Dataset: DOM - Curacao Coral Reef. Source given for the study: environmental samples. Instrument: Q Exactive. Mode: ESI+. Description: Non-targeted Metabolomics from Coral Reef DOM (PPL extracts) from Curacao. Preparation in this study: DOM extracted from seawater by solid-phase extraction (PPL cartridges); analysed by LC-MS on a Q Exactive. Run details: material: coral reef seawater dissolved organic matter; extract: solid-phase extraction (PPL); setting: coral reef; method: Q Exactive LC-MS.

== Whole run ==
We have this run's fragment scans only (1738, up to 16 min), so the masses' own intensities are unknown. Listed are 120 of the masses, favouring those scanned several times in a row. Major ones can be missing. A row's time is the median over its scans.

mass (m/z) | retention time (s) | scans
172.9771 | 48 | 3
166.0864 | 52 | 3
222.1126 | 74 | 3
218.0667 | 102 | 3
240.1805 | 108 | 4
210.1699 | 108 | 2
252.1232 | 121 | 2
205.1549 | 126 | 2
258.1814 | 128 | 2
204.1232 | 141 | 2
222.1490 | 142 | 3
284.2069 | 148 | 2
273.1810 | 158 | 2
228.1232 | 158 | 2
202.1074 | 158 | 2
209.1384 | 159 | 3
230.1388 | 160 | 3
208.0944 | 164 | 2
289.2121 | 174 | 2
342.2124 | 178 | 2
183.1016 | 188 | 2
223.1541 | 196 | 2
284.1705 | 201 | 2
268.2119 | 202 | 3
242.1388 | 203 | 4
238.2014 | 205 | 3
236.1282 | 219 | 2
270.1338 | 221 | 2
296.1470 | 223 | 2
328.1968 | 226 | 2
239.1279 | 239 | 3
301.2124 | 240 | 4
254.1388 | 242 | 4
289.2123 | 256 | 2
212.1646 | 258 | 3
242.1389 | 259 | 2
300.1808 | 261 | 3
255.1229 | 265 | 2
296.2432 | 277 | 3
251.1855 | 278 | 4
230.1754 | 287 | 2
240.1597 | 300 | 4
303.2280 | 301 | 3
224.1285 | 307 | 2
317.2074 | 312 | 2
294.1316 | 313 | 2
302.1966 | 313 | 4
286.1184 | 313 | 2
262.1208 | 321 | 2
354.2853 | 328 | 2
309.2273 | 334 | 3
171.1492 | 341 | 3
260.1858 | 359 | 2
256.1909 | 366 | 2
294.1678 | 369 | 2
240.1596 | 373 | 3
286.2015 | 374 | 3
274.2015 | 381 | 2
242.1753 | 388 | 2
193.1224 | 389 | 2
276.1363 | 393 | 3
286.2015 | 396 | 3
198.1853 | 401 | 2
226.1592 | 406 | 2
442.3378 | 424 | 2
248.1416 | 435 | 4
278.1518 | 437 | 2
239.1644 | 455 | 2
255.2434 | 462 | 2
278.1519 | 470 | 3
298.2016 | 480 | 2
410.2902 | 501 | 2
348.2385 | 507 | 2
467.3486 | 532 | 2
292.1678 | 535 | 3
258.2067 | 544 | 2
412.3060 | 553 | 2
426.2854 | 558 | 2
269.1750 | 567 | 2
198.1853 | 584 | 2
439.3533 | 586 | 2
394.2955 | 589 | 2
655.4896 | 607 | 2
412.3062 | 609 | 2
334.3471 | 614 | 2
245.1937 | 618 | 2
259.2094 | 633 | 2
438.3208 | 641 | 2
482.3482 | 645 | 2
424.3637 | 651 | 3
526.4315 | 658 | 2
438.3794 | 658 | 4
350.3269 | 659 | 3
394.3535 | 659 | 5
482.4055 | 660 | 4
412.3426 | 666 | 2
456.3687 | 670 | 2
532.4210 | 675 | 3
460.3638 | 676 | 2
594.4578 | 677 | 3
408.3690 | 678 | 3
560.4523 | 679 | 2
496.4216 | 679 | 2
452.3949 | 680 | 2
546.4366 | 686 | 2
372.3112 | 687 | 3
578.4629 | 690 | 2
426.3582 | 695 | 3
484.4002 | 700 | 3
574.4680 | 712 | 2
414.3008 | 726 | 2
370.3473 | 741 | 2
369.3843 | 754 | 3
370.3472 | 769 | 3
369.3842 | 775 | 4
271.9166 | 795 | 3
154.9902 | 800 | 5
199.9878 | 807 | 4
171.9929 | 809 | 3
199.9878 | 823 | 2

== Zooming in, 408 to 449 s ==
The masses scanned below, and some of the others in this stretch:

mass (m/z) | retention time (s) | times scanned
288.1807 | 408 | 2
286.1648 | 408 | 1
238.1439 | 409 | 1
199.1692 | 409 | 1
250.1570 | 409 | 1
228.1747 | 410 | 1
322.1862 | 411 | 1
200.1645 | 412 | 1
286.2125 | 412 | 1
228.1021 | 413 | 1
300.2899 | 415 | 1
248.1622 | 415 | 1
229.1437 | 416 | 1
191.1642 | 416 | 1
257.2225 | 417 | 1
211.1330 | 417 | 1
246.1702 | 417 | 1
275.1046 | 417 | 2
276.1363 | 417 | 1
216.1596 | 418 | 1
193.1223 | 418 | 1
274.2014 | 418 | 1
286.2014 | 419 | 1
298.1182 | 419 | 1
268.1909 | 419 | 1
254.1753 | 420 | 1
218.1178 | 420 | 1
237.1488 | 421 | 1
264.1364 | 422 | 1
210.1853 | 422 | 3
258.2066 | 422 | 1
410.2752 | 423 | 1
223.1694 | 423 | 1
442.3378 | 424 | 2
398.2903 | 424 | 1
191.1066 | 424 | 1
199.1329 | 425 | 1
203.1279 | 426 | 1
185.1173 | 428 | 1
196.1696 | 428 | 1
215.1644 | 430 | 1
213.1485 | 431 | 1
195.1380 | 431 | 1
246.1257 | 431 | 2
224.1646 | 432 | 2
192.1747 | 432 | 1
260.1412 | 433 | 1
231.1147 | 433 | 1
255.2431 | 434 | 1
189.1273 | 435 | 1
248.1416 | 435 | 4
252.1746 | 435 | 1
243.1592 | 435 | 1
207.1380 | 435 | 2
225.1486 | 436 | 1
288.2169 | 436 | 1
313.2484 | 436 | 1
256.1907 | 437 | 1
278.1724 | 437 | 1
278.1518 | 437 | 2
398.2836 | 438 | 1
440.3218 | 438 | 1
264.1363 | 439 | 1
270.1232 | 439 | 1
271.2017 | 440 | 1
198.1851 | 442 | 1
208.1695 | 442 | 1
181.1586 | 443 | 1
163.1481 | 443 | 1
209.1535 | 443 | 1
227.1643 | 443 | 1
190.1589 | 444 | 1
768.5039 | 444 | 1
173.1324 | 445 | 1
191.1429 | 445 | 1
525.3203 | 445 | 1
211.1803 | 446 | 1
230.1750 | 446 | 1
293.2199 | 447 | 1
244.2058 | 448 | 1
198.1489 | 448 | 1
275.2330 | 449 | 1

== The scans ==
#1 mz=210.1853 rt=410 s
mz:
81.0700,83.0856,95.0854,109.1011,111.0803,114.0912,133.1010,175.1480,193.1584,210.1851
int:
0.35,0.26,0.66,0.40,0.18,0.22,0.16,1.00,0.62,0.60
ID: The ion is C13H24NO+.

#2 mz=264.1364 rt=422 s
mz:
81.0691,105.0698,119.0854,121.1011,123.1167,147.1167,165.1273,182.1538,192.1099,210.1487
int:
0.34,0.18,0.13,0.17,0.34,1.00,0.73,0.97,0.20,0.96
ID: Best ion formula, uncertain: C13H23KNO2+. Another ion of the same compound would help confirm this.

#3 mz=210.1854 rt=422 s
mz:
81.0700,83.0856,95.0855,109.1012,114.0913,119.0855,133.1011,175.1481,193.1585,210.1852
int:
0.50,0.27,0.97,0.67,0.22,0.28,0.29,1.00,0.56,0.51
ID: The ion is C13H24NO+.

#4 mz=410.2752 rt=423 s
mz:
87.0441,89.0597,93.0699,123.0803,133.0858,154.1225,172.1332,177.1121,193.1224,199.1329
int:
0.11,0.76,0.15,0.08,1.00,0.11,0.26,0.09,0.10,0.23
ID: Best ion formula, uncertain: C19H40NO8+.

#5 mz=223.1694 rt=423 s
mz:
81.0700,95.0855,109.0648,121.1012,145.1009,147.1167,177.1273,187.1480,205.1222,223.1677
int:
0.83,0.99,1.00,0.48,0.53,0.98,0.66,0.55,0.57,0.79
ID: Fragment formulas: 147.1167 C11H15+, 109.0648 C7H9O+, 95.0855 C7H11+, 81.0700 C6H9+. The ion is C14H23O2+.

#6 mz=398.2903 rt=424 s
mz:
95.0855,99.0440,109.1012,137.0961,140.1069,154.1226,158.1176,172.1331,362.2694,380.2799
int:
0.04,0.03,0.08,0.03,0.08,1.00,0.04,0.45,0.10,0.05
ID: Assigned ions: 380.2799 C22H38NO4+, 362.2694 C22H36NO3+, 172.1331 C9H18NO2+, 154.1226 C9H16NO+, 140.1069 C8H14NO+, 109.1012 C8H13+. Ion C22H40NO5+, likely [M+H]+ of C22H39NO5; structure open. Likely class: Fatty Acyls.
Chance of each structure for C22H39NO5 [M+H]+:
0.10 O=C(O)CCCCCCCCCCCC(=O)NCC1(CC(=O)O)CCCCC1 (in silico)
0.90 none of these

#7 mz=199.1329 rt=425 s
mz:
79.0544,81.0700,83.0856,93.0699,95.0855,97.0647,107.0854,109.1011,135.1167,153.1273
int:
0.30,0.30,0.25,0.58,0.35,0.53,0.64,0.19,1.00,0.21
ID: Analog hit: 10-Hydroxydecanoic acid | O=C(O)CCCCCCCCCO | [M+H-H2O]+ | delta +27.9949 | +CO. Ion formula C11H19O3+. Treat the relationship as a lead only.

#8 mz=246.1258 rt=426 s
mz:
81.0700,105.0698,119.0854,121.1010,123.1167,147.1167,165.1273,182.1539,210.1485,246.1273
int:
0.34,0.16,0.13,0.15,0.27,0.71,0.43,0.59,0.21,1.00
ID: Losses from the precursor: HCl to 210.1485. Low-mass fragments fit 165.1273 C11H17O+, 123.1167 C9H15+, 119.0854 C9H11+, 105.0698 C8H9+, 81.0700 C6H9+. Candidate ion formulas, none certain: C12H21ClNO2+ 0.09. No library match.

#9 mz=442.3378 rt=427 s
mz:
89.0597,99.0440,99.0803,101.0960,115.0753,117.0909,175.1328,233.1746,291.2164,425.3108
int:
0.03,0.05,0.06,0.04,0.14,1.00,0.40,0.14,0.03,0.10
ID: Assigned ions: 175.1328 C9H19O3+, 117.0909 C6H13O2+. [M+NH4]+ of C21H44O8, probably PPG (7), CC(O)COC(C)COC(C)COC(C)COC(C)COC(C)COC(C)CO.
Chance of each structure for C21H44O8 [M+NH4]+:
0.76 PPG (7), CC(O)COC(C)COC(C)COC(C)COC(C)COC(C)COC(C)CO
0.04 CC(O)COCC(C)OCC(C)OCC(C)OCC(C)OCC(C)OCC(C)O
0.20 none of these

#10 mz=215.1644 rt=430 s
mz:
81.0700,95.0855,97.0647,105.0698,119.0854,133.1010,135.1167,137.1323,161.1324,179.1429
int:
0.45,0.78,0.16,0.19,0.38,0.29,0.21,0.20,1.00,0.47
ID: Peaks explained: 179.1429 C12H19O+, 161.1324 C12H17+, 95.0855 C7H11+, 81.0700 C6H9+. Level 3: related to the [M+H]+ ion of 3-hydroxylauric acid, CCCCCCCCCC(O)CC(=O)O, with -H2 (-2.0157 Da). Likely C12H22O3, observed as [M+H]+. Suggests two fewer hydrogens (one more ring or double bond). The scaffold is a hypothesis.

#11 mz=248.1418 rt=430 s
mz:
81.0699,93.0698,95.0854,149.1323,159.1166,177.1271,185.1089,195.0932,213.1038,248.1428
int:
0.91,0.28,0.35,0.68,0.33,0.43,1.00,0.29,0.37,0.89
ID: Losses from the precursor: H2O + NH3 to 213.1038. Low-mass fragments fit 159.1166 C12H15+, 95.0854 C7H11+, 93.0698 C7H9+, 81.0699 C6H9+. Formula: undetermined. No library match.

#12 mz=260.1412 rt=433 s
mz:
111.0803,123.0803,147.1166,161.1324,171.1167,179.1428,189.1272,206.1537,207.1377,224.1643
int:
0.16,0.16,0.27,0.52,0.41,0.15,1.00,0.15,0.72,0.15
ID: Losses from the precursor: HCl to 224.1643. Best ion formula, uncertain: C13H23ClNO2+.

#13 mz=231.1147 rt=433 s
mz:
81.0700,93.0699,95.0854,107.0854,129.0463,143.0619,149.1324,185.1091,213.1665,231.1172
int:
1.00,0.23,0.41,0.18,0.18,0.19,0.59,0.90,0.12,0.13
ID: The ion is C13H20KO+. Another ion of the same compound would help confirm this.

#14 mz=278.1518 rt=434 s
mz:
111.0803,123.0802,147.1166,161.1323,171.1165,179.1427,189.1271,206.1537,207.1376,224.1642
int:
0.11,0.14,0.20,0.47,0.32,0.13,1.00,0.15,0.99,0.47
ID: Low-mass fragments fit 171.1165 C13H15+, 161.1323 C12H17+, 147.1166 C11H15+, 123.0802 C8H11O+, 111.0803 C7H11O+. Formula: undetermined. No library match.

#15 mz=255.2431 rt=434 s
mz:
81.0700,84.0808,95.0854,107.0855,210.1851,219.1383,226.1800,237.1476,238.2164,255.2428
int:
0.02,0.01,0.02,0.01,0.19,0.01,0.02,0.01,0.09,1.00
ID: The ion is C15H31N2O+.

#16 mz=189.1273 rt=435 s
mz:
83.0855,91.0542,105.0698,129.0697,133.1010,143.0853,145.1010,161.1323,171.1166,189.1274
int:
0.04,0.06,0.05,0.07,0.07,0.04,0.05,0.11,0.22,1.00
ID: The ion is C13H17O+. May be an in-source fragment.

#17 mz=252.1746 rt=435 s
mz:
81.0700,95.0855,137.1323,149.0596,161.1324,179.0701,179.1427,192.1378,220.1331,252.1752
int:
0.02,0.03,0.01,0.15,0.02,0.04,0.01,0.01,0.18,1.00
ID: Low-mass fragments fit 95.0855 C7H11+, 81.0700 C6H9+. Formula: undetermined. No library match.

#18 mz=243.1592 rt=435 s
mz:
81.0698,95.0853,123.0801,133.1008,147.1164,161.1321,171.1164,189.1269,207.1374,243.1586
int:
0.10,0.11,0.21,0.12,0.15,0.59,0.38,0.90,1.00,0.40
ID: The ion is C13H23O4+.

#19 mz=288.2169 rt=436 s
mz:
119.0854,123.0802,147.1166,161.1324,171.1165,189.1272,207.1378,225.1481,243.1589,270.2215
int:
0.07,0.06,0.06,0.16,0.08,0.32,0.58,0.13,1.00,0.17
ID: Ion C15H30NO4+, likely [M+NH4]+ of C15H26O4; structure open.

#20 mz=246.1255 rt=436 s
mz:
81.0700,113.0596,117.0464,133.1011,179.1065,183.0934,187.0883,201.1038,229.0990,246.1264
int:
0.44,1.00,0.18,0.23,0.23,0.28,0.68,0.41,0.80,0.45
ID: Losses from the precursor: NH3 to 229.0990, CH3NO to 201.1038. Peaks explained: 229.0990 C12H18ClO2+, 187.0883 C10H16ClO+, 113.0596 C6H9O2+. Best ion formula, uncertain: C12H21ClNO2+.

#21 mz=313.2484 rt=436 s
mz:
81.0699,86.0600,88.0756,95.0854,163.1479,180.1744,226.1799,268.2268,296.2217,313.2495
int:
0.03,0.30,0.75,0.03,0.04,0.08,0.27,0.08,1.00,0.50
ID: Ion C17H33N2O3+, likely [M+H]+ of C17H32N2O3; structure open.

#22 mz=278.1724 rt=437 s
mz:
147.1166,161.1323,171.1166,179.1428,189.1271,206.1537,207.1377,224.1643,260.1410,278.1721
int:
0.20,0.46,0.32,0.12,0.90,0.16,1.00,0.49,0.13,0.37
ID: The ion is C14H25NNaO3+. Another ion of the same compound would help confirm this.

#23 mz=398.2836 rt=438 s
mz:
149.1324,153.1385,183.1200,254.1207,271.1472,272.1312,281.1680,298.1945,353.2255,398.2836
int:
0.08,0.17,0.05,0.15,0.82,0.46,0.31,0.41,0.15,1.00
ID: Losses from the precursor: C2H7N to 353.2255. Low-mass fragments fit 153.1385 C9H17N2+, 149.1324 C11H17+. Formula: undetermined. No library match.

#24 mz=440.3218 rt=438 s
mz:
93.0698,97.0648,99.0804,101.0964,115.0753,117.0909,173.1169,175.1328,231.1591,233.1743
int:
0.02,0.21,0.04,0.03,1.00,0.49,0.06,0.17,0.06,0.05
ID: Peaks explained: 175.1328 C9H19O3+, 117.0909 C6H13O2+, 115.0753 C6H11O2+, 97.0648 C6H9O+. Ion C21H46NO8+, likely [M+NH4]+ of C21H42O8; structure open.
Chance of each structure for C21H42O8 [M+NH4]+:
0.13 CC(O)COC(C)COC(C)COC(C)COC(C)COC(C)COCC1CO1 (in silico)
0.87 none of these

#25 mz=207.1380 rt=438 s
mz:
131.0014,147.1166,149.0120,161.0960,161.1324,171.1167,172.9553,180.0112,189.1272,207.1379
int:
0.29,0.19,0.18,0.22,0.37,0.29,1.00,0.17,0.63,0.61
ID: Losses from the precursor: H2O to 189.1272, 2 H2O to 171.1167, CH2O2 to 161.1324, C2H6O to 161.0960. Fragment formulas: 189.1272 C13H17O+, 171.1167 C13H15+, 161.1324 C12H17+. The ion is C13H19O2+.

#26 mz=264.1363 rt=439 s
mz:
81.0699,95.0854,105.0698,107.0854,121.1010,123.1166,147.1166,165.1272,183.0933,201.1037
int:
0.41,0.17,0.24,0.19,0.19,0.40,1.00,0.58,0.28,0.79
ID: Best ion formula, uncertain: C13H23KNO2+. Another ion of the same compound would help confirm this.

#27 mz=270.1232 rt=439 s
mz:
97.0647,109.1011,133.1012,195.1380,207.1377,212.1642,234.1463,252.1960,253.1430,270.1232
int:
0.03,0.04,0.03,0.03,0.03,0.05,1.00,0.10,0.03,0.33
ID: Losses from the precursor: HCl to 234.1463. Best ion formula, uncertain: C12H22ClNNaO2+.

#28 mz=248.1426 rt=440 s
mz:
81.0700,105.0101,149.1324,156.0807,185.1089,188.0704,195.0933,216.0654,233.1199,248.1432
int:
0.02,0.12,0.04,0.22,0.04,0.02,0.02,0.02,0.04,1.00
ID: Low-mass fragments fit 156.0807 C11H10N+, 81.0700 C6H9+. Formula: undetermined. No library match.

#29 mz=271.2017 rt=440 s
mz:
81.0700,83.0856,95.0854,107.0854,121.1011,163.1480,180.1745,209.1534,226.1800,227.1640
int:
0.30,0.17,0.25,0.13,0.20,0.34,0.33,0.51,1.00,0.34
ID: Assigned product ions: 227.1640 C13H23O3+, 226.1800 C13H24NO2+, 209.1534 C13H21O2+, 163.1480 C12H19+. Ion C14H27N2O3+, likely [M+H]+ of C14H26N2O3; structure open.

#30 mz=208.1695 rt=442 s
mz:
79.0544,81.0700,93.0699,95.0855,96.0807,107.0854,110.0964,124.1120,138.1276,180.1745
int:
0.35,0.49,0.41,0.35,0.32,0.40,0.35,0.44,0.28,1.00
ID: The ion is C13H22NO+.

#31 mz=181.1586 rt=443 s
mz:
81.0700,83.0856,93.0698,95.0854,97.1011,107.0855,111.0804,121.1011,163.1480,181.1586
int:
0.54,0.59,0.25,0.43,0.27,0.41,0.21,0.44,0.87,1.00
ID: The ion is C12H21O+.

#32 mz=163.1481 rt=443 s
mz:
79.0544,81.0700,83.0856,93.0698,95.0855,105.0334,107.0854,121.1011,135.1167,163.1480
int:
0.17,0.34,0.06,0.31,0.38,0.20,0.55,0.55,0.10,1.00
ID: Fragment formulas: 107.0854 C8H11+, 95.0855 C7H11+, 81.0700 C6H9+. The ion is C12H19+. May be an in-source fragment.

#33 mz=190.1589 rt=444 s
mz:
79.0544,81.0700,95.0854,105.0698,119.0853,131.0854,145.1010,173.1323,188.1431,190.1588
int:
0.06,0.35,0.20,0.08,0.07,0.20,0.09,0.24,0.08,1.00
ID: The ion is C13H20N+.

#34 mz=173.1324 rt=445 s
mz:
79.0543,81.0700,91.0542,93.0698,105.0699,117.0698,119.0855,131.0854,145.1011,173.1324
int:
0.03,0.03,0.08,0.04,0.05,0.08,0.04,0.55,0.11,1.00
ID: Peaks explained: 145.1011 C11H13+, 131.0854 C10H11+. The ion is C13H17+.

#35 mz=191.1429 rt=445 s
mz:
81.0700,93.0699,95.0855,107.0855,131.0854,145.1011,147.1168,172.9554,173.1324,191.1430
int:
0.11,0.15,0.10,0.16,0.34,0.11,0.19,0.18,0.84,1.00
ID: The ion is C13H19O+.

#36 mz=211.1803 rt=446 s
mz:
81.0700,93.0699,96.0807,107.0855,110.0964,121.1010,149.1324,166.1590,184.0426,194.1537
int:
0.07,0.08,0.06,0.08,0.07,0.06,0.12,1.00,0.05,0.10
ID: The ion is C12H23N2O+.

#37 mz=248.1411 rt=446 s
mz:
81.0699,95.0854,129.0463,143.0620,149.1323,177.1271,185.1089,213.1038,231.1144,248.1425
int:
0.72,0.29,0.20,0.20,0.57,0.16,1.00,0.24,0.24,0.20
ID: Losses from the precursor: NH3 to 231.1144, H2O + NH3 to 213.1038. Best ion formula, uncertain: C12H23ClNO2+. This scan alone may not settle the call.
Chance of each structure for C12H22ClNO2 [M+H]+:
0.10 NC(=O)CCCCCCCC(=O)CCCCl (in silico)
0.90 none of these

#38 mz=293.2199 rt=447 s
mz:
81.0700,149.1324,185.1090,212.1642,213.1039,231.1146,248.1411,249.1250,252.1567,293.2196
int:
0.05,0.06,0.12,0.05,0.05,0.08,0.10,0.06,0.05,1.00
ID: The ion is C15H30N2NaO2+. Another ion of the same compound would help confirm this.

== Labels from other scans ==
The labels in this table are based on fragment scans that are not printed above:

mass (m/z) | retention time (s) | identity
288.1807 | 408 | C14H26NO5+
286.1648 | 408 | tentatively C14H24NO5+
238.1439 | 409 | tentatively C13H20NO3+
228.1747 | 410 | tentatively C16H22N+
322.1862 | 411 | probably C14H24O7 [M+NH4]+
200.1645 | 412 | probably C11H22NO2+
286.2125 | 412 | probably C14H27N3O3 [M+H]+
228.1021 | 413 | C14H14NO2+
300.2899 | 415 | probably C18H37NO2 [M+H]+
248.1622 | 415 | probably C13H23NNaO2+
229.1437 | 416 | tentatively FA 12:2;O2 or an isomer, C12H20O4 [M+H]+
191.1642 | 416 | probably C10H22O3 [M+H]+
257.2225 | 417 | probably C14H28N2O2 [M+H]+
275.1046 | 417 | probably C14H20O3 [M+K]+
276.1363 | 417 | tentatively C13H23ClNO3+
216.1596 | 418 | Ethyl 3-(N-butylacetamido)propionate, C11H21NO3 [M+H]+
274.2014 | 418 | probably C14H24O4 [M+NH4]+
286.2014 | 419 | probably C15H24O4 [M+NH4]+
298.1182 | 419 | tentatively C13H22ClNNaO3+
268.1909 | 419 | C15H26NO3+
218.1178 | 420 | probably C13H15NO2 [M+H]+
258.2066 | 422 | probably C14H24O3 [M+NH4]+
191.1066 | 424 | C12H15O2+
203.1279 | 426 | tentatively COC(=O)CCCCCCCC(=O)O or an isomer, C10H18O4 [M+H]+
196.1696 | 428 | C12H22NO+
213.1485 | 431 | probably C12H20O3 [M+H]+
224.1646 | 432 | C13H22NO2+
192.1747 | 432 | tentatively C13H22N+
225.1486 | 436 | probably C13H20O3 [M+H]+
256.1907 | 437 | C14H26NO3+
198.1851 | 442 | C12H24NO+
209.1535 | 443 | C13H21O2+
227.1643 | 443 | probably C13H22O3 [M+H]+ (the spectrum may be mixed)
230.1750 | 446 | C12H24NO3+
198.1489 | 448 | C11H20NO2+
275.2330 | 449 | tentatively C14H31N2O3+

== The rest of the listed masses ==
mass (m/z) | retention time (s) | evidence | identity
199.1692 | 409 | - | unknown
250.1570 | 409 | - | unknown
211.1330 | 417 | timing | probably [M+H-H2O]+ of the molecule that gives 229.1437 (tentatively FA 12:2;O2 or an isomer)
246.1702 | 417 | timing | probably [M+NH4]+ of the molecule that gives 229.1437 (tentatively FA 12:2;O2 or an isomer)
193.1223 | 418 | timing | probably [M+H-2H2O]+ of the molecule that gives 229.1437 (tentatively FA 12:2;O2 or an isomer)
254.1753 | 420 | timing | probably [M+NH4]+ of the molecule that gives 275.1046 (C14H20O3)
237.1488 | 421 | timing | probably [M+H]+ of the molecule that gives 275.1046 (C14H20O3)
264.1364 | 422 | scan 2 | tentatively C13H23KNO2+
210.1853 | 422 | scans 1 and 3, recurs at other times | C13H24NO+ (perhaps background, or a peak's tail)
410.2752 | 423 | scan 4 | tentatively C19H40NO8+
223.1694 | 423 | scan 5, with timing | probably [M+H-H2O]+ of the molecule that gives 258.2066 (C14H24O3)
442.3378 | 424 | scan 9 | likely PPG (7), C21H44O8 [M+NH4]+, usually a lab contaminant
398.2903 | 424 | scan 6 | probably C22H39NO5 [M+H]+
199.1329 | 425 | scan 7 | C11H19O3+
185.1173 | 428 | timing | probably [M+H-H2O]+ of the molecule that gives 203.1279 (tentatively COC(=O)CCCCCCCC(=O)O or an isomer)
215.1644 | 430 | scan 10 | probably C12H22O3 [M+H]+
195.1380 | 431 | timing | probably [M+H-H2O]+ of the molecule that gives 213.1485 (C12H20O3)
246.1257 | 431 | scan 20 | tentatively C12H21ClNO2+
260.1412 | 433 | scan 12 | tentatively C13H23ClNO2+
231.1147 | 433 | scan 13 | probably C13H20KO+
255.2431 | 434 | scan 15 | C15H31N2O+
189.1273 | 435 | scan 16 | C13H17O+
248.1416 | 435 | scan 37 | tentatively C12H23ClNO2+
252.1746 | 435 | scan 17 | unknown
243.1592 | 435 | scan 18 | C13H23O4+
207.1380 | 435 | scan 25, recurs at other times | C13H19O2+ (perhaps background, or a peak's tail)
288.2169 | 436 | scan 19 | probably C15H26O4 [M+NH4]+
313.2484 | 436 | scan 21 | probably C17H32N2O3 [M+H]+
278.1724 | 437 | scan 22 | probably C14H25NNaO3+
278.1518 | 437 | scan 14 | unknown
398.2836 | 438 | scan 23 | unknown
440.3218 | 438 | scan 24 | probably C21H42O8 [M+NH4]+
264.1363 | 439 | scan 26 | tentatively C13H23KNO2+
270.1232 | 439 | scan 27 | tentatively C12H22ClNNaO2+
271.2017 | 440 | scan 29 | probably C14H26N2O3 [M+H]+
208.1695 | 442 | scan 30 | C13H22NO+
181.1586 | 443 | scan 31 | C12H21O+
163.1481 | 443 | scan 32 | C12H19+
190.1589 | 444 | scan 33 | C13H20N+
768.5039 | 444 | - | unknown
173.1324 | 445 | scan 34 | C13H17+
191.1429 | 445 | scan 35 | C13H19O+
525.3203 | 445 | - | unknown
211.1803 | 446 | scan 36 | C12H23N2O+
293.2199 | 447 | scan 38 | probably C15H30N2NaO2+
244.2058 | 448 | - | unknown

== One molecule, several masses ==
- At 416 s, 4 masses probably come from one molecule, tentatively FA 12:2;O2 or an isomer (C12H20O4): 229.1437 [M+H]+, 246.1702 [M+NH4]+, 211.1330 [M+H-H2O]+ and 193.1223 [M+H-2H2O]+.
- At 417 s, 3 masses probably come from one molecule, C14H20O3: 275.1046 [M+K]+, 237.1488 [M+H]+ and 254.1753 [M+NH4]+.
- At 422 s, 2 masses probably come from one molecule, C14H24O3: 258.2066 [M+NH4]+ and 223.1694 [M+H-H2O]+.
- At 426 s, 2 masses probably come from one molecule, tentatively COC(=O)CCCCCCCC(=O)O or an isomer (C10H18O4): 203.1279 [M+H]+ and 185.1173 [M+H-H2O]+.
- At 431 s, 2 masses probably come from one molecule, C12H20O3: 213.1485 [M+H]+ and 195.1380 [M+H-H2O]+.